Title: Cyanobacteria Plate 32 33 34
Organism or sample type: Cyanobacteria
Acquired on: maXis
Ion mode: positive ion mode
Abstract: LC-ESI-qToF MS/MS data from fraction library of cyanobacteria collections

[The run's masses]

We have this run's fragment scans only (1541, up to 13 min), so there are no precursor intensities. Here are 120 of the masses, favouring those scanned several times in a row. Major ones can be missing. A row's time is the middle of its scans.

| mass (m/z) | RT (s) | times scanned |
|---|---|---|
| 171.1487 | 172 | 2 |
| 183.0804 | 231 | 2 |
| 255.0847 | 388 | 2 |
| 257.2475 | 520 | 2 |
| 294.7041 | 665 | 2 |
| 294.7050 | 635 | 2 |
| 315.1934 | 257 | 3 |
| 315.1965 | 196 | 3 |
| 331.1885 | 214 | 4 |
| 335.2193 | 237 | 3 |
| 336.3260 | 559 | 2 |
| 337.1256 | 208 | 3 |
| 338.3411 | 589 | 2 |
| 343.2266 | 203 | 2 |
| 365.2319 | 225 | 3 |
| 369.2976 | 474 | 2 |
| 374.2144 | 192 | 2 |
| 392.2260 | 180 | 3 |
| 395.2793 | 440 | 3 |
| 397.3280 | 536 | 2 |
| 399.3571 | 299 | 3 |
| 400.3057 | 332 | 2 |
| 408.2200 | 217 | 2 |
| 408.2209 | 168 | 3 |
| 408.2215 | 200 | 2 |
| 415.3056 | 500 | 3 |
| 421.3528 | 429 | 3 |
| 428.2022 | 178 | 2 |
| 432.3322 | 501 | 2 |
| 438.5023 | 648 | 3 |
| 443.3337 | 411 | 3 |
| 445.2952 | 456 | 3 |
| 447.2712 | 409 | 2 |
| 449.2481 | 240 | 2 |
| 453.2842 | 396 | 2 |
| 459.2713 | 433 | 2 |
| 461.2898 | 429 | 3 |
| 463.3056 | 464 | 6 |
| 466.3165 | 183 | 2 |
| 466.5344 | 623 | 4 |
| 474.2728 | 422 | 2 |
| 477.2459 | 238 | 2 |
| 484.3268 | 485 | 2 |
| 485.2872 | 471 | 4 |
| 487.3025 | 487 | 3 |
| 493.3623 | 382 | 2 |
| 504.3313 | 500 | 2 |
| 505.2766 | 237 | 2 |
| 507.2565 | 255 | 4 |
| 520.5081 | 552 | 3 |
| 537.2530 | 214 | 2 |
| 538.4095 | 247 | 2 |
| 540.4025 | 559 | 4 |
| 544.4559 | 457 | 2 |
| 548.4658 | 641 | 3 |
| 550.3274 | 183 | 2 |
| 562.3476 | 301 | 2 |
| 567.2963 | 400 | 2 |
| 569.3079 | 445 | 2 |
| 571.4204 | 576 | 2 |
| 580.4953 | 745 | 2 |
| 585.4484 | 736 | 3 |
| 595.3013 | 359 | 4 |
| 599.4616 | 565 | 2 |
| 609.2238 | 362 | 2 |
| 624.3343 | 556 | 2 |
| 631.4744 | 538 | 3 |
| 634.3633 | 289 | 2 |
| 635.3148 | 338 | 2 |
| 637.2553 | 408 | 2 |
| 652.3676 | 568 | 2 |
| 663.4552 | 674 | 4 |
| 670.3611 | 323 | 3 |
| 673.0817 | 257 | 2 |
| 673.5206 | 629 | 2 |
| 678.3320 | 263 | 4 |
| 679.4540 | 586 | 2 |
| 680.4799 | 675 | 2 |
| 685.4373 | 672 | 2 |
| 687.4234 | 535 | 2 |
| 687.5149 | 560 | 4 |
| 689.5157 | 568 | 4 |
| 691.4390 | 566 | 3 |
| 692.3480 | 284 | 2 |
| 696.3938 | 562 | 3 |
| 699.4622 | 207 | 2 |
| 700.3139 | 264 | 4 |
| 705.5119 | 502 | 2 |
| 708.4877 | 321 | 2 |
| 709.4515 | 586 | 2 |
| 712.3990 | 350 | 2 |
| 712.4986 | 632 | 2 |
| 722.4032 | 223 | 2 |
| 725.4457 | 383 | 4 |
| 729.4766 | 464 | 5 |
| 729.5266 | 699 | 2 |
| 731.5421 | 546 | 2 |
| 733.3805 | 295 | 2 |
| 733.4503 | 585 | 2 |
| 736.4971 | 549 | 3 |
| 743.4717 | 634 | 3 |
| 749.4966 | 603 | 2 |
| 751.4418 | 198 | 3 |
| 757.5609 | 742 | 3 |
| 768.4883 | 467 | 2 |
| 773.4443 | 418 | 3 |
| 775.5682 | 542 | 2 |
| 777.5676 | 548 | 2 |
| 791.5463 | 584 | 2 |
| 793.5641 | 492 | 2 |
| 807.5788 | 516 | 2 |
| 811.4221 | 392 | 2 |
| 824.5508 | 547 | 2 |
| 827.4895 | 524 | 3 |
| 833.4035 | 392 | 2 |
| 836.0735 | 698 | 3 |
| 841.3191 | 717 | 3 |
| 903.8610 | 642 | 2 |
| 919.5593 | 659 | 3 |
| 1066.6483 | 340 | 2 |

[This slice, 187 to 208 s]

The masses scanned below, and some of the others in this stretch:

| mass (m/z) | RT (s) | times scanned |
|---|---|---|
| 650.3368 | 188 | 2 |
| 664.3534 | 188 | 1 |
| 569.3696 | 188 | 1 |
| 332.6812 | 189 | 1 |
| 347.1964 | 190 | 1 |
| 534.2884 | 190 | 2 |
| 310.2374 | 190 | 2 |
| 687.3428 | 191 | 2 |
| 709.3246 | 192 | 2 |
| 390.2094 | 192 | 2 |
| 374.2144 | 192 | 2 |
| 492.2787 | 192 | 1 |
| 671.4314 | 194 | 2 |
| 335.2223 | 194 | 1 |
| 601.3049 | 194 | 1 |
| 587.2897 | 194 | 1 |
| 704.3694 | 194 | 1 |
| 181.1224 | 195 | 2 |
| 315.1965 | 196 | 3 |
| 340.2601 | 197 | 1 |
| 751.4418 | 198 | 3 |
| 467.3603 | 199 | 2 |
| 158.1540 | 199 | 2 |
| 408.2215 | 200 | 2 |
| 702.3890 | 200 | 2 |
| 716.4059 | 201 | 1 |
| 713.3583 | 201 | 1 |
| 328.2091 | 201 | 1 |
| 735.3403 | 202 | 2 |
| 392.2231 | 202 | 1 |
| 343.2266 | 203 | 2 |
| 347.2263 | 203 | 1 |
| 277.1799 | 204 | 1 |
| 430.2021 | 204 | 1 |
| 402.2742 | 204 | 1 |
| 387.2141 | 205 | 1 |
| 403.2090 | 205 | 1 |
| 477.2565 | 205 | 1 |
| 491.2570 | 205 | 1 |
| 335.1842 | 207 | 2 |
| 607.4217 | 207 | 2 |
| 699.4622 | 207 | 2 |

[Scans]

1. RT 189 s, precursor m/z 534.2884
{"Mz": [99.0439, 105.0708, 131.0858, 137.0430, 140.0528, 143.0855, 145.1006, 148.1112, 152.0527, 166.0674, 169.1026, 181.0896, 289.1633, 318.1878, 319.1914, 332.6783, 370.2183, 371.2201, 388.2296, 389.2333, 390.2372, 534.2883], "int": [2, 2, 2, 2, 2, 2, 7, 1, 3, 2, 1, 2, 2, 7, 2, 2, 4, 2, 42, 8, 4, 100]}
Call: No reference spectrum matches. Formula candidates: C29H44NO6S+, score 0.20. Neutral losses: C6H10O4 to 388.2296. By mass alone: 145.1006 C11H13+, 105.0708 C8H9+.

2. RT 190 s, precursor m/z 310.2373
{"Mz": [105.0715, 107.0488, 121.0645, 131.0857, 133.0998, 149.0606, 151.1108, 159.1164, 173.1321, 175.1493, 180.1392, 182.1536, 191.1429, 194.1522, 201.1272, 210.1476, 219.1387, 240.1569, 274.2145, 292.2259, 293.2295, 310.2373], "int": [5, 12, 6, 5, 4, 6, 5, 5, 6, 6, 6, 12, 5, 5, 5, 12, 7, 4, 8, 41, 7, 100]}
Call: Fragment formulas: 292.2259 C18H30NO2+, 210.1476 C12H20NO2+. C18H32NO3+; most likely C18H31NO3 as [M+H]+. No structure assigned.

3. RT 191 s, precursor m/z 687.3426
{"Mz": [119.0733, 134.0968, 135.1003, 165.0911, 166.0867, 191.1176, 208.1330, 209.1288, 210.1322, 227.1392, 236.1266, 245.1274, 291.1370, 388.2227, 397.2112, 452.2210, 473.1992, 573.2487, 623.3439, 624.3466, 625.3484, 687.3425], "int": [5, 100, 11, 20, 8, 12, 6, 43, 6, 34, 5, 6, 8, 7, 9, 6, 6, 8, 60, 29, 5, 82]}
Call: Peaks explained: 209.1288 C11H17N2O2+, 134.0968 C9H12N+. Tentative composition C35H51N4O8S+.

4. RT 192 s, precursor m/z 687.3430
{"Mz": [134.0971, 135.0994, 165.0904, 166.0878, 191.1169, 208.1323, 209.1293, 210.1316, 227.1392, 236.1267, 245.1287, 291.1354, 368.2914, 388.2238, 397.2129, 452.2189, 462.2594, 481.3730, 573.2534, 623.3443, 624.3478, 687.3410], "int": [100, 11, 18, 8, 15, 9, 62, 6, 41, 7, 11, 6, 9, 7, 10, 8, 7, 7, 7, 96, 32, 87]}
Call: Peaks explained: 227.1392 C11H19N2O3+, 209.1293 C11H17N2O2+, 134.0971 C9H12N+. Tentative composition C35H51N4O8S+.

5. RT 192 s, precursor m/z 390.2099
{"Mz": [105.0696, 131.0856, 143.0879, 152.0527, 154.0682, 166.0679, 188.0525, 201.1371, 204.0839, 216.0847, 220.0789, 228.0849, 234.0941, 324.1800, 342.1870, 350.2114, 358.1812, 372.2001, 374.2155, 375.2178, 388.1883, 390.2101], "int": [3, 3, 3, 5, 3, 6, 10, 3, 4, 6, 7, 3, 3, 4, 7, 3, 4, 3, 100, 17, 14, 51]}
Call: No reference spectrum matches. Formula candidates: C22H32NO3S+, score 0.68. The first would be C22H31NO3S as [M+H]+. Under C22H32NO3S+: fragments: 342.1870 C21H28NOS+, 220.0789 C12H14NOS+, 188.0525 C11H10NS+.

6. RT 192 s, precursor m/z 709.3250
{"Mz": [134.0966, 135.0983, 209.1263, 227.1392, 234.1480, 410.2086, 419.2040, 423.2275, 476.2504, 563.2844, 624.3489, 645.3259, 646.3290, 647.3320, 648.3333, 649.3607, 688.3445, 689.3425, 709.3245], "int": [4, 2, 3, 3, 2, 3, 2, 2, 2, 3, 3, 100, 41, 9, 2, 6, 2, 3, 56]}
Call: Tentative composition C35H50N4NaO8S+. Another ion of the same compound would help confirm this.

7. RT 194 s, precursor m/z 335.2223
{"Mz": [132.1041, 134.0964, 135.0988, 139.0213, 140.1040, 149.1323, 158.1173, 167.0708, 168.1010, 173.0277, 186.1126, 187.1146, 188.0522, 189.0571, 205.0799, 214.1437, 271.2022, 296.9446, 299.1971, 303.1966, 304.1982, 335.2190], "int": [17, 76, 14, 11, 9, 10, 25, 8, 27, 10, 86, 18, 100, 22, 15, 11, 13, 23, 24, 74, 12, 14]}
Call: Assigned ions: 303.1966 C19H27O3+, 167.0708 C9H11O3+, 149.1323 C11H17+. Tentative composition C20H31O4+. Some main peaks are unassigned, so the spectrum may be mixed.

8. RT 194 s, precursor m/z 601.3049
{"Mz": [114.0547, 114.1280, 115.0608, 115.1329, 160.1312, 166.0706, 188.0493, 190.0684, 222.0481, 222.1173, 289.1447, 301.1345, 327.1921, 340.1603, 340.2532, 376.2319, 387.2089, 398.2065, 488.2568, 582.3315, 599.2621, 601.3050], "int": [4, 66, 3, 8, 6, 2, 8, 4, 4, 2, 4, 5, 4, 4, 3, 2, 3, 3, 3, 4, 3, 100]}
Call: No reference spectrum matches. No formula scored well. By mass alone: 114.1280 C7H16N+, 114.0547 C5H8NO2+.

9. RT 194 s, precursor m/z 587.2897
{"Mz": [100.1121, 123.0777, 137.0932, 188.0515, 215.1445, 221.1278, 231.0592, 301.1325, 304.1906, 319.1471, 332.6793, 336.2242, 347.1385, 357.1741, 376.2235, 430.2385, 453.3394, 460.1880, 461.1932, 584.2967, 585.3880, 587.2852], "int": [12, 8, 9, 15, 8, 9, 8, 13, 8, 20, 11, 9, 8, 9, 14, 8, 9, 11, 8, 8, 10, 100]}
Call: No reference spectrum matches. No formula scored well. By mass alone: 100.1121 C6H14N+.

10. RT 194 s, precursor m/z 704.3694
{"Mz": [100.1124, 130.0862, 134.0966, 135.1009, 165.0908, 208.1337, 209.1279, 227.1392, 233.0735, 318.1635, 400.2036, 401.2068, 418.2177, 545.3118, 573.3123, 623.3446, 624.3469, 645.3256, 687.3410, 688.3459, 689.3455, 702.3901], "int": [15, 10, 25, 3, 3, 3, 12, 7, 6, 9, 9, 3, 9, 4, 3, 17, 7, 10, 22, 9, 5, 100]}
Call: Tentative composition C35H54N5O8S+. Another ion of the same compound would help confirm this.

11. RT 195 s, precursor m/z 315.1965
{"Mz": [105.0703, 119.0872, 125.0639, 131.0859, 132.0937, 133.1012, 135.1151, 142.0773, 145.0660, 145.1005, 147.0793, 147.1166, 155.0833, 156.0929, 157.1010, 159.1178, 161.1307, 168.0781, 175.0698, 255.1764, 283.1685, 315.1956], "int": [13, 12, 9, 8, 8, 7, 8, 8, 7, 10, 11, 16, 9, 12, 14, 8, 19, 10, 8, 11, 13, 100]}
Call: Fragment formulas: 157.1010 C12H13+, 147.1166 C11H15+. Composition C20H27O3+; not identified further.
Ranked candidates for C20H28O4 [M+H-H2O]+: 19% Kalkipyrone A, COc1oc(CC=C(C)CC=CC(C)=CC(C)O)c(C)c(=O)c1C; 5% Solanapyrone m, COc1cc(C2(C)C(C)C=CC3CCCC(C)C32)oc(=O)c1CO; 76% something else

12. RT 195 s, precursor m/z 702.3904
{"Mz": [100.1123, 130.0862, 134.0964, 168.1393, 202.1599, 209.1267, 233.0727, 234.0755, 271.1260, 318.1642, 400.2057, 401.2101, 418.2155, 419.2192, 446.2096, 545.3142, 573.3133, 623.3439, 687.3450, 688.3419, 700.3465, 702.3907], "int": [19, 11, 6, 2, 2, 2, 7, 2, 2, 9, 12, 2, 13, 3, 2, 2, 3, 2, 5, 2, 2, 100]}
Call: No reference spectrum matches. No formula scored well. By mass alone: 168.1393 C10H18NO+, 134.0964 C9H12N+, 100.1123 C6H14N+.

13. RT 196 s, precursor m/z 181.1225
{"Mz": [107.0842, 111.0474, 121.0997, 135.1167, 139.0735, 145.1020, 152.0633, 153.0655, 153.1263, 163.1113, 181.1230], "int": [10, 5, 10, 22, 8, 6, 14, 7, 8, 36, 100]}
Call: Tentatively Dihydroactinidiolide, CC1(C)CCCC2(C)OC(=O)C=C12 (C11H16O2, [M+H]+). This scan alone may not settle the call.
Ranked candidates for C11H16O2 [M+H]+: 69% Dihydroactinidiolide, CC1(C)CCCC2(C)OC(=O)C=C12; 6% 3,6,6-trimethyl-4,5,7,7a-tetrahydro-1-benzofuran-2-one, CC1=C2CCC(C)(C)CC2OC1=O; 4% 3,4-dimethyl-1-oxaspiro[4.5]dec-3-en-2-one, CC1=C(C)C2(CCCCC2)OC1=O; 21% something else

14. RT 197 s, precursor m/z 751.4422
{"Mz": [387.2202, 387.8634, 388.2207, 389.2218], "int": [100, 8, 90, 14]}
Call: Tentative composition C42H64NaO10+.

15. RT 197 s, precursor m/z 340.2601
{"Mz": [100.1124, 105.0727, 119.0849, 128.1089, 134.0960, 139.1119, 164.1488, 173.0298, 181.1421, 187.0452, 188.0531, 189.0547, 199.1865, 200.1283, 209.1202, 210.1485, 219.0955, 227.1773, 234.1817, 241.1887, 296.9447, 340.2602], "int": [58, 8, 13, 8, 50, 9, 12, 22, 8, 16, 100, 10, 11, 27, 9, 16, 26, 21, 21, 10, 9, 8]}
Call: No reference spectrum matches. No formula scored well. By mass alone: 134.0960 C9H12N+, 119.0849 C9H11+, 100.1124 C6H14N+.

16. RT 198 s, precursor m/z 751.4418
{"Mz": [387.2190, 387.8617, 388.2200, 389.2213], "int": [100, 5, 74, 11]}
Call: Tentative composition C42H64NaO10+.

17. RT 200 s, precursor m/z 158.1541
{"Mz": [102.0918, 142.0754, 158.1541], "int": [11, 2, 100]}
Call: C9H20NO+; most likely C9H19NO as [M+H]+. No structure assigned. This scan alone may not settle the call.
Ranked candidates for C9H19NO [M+H]+: 5% N-(2-methylpropyl)pentanamide, CCCCC(=O)NCC(C)C; 3% N,N-dibutylformamide, CCCCN(C=O)CCCC; 3% 3-methyl-N-(2-methylpropyl)butanamide, CC(C)CNC(=O)CC(C)C; 89% something else

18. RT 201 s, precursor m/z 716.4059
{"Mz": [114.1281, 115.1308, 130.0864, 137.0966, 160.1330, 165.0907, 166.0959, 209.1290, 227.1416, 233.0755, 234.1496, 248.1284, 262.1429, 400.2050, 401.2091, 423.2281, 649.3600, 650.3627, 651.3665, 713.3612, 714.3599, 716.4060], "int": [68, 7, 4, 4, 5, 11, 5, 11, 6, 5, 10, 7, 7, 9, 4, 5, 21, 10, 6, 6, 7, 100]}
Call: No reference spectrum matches. No formula scored well. By mass alone: 137.0966 C9H13O+, 114.1281 C7H16N+.

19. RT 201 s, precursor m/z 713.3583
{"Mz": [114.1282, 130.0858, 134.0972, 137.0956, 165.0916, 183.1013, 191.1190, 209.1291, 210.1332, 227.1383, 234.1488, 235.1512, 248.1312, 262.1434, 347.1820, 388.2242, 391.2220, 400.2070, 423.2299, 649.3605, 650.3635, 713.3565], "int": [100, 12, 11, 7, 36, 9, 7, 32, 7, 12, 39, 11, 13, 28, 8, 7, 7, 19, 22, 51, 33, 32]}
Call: Fragments: 234.1488 C14H20NO2+, 209.1291 C11H17N2O2+, 165.0916 C10H13O2+, 114.1282 C7H16N+. Tentative composition C37H53N4O8S+.

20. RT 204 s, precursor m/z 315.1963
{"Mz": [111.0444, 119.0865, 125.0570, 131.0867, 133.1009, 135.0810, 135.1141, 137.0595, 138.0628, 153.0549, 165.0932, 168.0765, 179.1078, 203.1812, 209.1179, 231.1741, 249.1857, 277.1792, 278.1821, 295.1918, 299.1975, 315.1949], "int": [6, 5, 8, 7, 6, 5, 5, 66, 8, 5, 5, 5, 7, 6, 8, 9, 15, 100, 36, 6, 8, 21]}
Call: Tentative composition C20H27O3+. This scan alone may not settle the call.
Ranked candidates for C20H26O3 [M+H]+: 8% Momilactone A, C=CC1(C)CCC2C(=CC3OC(=O)C4(C)C(=O)CCC2(C)C34)C1; 3% CC12C=CC(=O)C(O)=C1CCC1C2CCC2(C)C(O)CC=CC12; 89% something else

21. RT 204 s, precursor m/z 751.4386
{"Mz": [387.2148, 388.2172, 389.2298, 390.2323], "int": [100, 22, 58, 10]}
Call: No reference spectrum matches. Formula candidates: C37H68O13P+, score 0.11.

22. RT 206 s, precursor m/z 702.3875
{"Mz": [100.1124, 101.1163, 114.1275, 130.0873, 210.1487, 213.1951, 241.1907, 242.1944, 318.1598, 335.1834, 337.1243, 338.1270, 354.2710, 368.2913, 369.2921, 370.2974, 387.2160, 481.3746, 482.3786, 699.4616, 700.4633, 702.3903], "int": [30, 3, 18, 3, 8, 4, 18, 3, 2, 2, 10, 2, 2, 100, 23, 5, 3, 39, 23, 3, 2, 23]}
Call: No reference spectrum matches. No formula scored well. By mass alone: 114.1275 C7H16N+, 100.1124 C6H14N+.

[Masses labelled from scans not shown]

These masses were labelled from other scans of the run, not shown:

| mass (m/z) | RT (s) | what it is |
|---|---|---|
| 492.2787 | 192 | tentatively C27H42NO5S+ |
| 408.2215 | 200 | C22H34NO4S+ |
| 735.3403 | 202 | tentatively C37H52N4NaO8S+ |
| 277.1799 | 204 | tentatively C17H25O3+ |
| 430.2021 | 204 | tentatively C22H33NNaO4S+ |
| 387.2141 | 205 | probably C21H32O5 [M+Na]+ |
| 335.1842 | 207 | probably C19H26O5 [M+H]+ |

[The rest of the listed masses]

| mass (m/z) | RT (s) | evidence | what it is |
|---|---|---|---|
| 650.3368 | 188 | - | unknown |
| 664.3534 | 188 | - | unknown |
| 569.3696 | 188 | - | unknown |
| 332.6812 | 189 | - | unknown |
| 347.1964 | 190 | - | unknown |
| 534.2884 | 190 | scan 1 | unknown |
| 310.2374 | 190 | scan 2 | probably C18H31NO3 [M+H]+ |
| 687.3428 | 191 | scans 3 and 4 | tentatively C35H51N4O8S+ |
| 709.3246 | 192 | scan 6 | tentatively C35H50N4NaO8S+ |
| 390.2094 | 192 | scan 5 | unknown |
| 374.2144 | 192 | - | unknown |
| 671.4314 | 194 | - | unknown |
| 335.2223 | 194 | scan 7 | tentatively C20H31O4+ (the spectrum may be mixed) |
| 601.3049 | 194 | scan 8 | unknown |
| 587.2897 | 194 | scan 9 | unknown |
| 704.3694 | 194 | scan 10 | tentatively C35H54N5O8S+ |
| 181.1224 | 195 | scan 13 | tentatively Dihydroactinidiolide, C11H16O2 [M+H]+ |
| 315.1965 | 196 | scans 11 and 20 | C20H27O3+ |
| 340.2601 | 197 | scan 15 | unknown |
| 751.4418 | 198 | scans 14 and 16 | tentatively C42H64NaO10+ |
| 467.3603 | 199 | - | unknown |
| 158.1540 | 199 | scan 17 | probably C9H19NO [M+H]+ |
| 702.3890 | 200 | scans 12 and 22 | unknown |
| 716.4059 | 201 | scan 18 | unknown |
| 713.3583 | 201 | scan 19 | tentatively C37H53N4O8S+ |
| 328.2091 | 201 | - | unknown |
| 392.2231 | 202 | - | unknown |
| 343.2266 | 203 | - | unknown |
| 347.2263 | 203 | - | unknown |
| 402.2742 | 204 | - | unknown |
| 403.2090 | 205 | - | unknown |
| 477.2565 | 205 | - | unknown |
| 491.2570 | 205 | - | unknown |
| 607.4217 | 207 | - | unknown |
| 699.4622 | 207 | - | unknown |